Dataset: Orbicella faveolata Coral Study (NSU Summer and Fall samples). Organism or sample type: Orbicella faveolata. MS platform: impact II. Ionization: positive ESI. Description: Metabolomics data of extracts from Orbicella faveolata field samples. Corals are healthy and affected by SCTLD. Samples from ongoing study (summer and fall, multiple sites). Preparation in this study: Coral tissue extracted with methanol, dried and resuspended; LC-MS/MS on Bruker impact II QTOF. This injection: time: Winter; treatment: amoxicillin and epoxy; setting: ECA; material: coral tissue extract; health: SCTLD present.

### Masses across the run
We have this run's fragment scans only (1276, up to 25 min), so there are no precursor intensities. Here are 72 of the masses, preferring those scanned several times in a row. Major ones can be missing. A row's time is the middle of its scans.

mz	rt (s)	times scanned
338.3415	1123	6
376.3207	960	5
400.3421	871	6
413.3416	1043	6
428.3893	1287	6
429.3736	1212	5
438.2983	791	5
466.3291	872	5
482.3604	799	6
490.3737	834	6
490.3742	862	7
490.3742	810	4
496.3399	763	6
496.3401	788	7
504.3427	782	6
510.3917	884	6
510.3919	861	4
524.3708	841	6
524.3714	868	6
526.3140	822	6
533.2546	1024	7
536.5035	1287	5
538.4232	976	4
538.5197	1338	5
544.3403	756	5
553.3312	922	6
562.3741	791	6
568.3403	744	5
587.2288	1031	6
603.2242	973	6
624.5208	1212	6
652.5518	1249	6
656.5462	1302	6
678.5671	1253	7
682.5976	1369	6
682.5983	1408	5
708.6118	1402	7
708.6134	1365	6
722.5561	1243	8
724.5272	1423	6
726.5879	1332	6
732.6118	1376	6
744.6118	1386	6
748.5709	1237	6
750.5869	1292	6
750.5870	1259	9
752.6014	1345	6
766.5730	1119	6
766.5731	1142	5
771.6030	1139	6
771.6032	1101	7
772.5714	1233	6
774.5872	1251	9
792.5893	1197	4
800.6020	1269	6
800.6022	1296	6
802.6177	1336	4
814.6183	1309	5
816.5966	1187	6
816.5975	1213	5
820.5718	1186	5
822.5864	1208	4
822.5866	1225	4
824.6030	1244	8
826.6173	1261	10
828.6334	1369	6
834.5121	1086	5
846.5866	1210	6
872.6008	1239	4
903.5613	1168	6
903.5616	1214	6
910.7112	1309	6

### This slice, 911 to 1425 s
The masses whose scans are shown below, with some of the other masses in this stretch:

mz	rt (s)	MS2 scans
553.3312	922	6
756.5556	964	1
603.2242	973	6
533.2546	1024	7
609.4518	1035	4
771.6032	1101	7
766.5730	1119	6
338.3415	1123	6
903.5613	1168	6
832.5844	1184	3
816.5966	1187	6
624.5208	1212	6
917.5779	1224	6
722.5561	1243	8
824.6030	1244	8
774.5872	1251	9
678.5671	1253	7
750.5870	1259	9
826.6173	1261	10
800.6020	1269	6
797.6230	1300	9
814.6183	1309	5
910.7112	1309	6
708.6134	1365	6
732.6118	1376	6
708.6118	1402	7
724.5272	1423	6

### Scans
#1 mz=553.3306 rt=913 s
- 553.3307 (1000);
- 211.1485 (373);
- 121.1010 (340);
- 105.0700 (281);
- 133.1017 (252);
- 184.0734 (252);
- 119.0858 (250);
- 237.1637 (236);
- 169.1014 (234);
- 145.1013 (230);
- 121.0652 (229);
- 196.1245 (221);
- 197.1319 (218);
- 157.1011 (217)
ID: Level 4: C37H45O4+.
Annotated peaks:
m/z 553.3307 precursor
m/z 237.1637 C18H21+
m/z 211.1485 C16H19+
m/z 197.1319 C15H17+
m/z 196.1245 C15H16+•
m/z 169.1014 C13H13+
m/z 157.1011 C12H13+
m/z 145.1013 C11H13+
m/z 133.1017 C10H13+
m/z 121.1010 C9H13+
m/z 121.0652 C8H9O+
m/z 119.0858 C9H11+
m/z 105.0700 C8H9+

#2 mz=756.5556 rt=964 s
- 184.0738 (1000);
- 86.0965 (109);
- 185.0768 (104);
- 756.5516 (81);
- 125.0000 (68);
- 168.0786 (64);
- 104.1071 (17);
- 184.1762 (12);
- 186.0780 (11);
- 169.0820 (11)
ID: Level 3: PC 34:3 | C42H78NO8P | [M+H]+.
Annotated peaks:
m/z 756.5516 precursor
m/z 168.0786 C5H15NO3P+
m/z 125.0000 C2H6O4P+
m/z 86.0965 C5H12N+

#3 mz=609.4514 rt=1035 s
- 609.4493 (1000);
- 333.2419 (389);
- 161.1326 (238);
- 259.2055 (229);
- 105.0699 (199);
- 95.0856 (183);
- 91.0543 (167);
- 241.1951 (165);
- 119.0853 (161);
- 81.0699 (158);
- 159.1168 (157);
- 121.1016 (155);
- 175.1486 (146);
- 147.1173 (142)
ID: Tentative composition C39H61O5+.
Annotated peaks:
m/z 609.4493 precursor
m/z 333.2419 C21H33O3+
m/z 259.2055 C18H27O+
m/z 241.1951 C18H25+
m/z 175.1486 C13H19+
m/z 161.1326 C12H17+
m/z 159.1168 C12H15+
m/z 147.1173 C11H15+
m/z 121.1016 C9H13+
m/z 119.0853 C9H11+
m/z 105.0699 C8H9+
m/z 95.0856 C7H11+
m/z 91.0543 C7H7+
m/z 81.0699 C6H9+

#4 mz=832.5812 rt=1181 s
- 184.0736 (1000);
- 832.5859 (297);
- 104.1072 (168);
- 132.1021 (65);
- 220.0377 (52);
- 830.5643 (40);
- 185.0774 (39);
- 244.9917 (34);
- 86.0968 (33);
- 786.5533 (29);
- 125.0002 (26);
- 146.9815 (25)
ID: C48H83NO8P+; most likely C48H82NO8P as [M+H]+. No structure assigned. Likely class: Glycerophospholipids.
Annotated peaks:
m/z 832.5859 precursor
m/z 220.0377 C7H11NO5P+
m/z 132.1021 C6H14NO2+
m/z 104.1072 C5H14NO+

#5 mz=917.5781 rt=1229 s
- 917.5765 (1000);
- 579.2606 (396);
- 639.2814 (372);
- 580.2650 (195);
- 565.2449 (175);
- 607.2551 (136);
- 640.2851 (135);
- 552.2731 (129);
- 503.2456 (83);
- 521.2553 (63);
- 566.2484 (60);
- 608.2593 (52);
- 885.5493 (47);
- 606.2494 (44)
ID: C56H77N4O7+; most likely C56H76N4O7 as [M+H]+. No structure assigned. Likely class: Tetrapyrroles and derivatives. This scan alone may not settle the call.
Candidates for C56H76N4O7 [M+H]+, with the chance of each:
C=Cc1c(C)c2cc3nc(c4c5nc(cc6[nH]c(cc1[nH]2)c(C)c6CC)C(C)=C5C(=O)OC4(OC)C(=O)OC)C(CCC(=O)OCC=C(C)CCCC(C)CCCC(C)CCCC(C)C)C3C, p=0.29
C=Cc1c2[nH]c(c1C)C=C1N=C(C(=C(O)C(=O)OC)C3=NC(=CC4=NC(=C2)C(C)=C4CC)C(C)=C3C(=O)OC)C(CCC(=O)OCC=C(C)CCCC(C)CCCC(C)CCCC(C)C)C1C, p=0.20
something else, p=0.51
Annotated peaks:
m/z 917.5765 precursor
m/z 639.2814 C36H39N4O7+
m/z 607.2551 C35H35N4O6+
m/z 606.2494 C37H36NO7+
m/z 579.2606 C34H35N4O5+
m/z 565.2449 C33H33N4O5+
m/z 552.2731 C30H38N3O7+
m/z 503.2456 C32H31N4O2+

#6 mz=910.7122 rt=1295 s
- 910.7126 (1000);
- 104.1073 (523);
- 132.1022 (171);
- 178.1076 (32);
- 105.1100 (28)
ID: Tentative composition C56H96NO8+.
Annotated peaks:
m/z 910.7126 precursor
m/z 178.1076 C7H16NO4+
m/z 132.1022 C6H14NO2+
m/z 104.1073 C5H14NO+

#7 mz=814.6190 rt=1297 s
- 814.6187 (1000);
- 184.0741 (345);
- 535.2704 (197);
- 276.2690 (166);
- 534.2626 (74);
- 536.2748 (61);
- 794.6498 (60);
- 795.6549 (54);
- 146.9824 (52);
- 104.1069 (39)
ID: A weak lead: PC 38:3, C46H86NO8P, [M+H]+. What was isolated is the M+2 isotope of that ion.

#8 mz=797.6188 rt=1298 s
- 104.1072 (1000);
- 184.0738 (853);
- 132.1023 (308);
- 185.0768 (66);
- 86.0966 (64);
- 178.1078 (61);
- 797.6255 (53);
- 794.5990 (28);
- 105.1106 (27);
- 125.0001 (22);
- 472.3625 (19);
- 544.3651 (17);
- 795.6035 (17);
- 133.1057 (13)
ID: Low-mass fragments fit 132.1023 C6H14NO2+, 104.1072 C5H14NO+, 86.0966 C5H12N+.

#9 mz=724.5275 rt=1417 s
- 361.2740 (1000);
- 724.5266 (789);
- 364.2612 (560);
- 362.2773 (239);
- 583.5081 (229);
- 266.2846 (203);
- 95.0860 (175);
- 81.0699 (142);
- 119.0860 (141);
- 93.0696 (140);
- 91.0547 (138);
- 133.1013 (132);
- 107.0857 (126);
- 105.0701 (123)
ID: C41H75NO7P+; most likely C41H74NO7P as [M+H]+. No structure assigned. Likely class: Glycerophospholipids.
Annotated peaks:
m/z 724.5266 precursor
m/z 583.5081 C39H67O3+
m/z 364.2612 C18H39NO4P+
m/z 361.2740 C23H37O3+
m/z 266.2846 C18H36N+
m/z 133.1013 C10H13+
m/z 119.0860 C9H11+
m/z 107.0857 C8H11+
m/z 105.0701 C8H9+
m/z 95.0860 C7H11+
m/z 93.0696 C7H9+
m/z 91.0547 C7H7+
m/z 81.0699 C6H9+

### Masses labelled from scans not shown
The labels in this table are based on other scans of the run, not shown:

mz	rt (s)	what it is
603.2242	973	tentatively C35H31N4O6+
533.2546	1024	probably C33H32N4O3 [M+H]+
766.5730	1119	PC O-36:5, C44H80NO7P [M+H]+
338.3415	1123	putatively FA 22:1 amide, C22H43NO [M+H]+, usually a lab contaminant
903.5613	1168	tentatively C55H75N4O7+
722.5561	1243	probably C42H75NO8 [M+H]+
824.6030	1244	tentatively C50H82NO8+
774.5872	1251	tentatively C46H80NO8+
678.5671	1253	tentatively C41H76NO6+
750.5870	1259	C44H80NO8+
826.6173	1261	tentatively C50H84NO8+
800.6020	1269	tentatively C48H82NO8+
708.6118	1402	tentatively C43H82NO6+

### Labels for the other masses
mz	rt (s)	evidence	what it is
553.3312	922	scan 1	C37H45O4+
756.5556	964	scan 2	PC 34:3, C42H78NO8P [M+H]+
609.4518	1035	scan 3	tentatively C39H61O5+
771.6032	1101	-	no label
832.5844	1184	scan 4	probably C48H82NO8P [M+H]+
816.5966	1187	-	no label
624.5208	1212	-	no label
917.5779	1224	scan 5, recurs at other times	probably C56H76N4O7 [M+H]+ (perhaps background, or a peak's tail)
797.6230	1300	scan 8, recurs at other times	no label (perhaps background, or a peak's tail)
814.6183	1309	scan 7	perhaps an isotope peak of C46H87NO8P+
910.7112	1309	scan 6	tentatively C56H96NO8+
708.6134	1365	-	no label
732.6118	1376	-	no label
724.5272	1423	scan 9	probably C41H74NO7P [M+H]+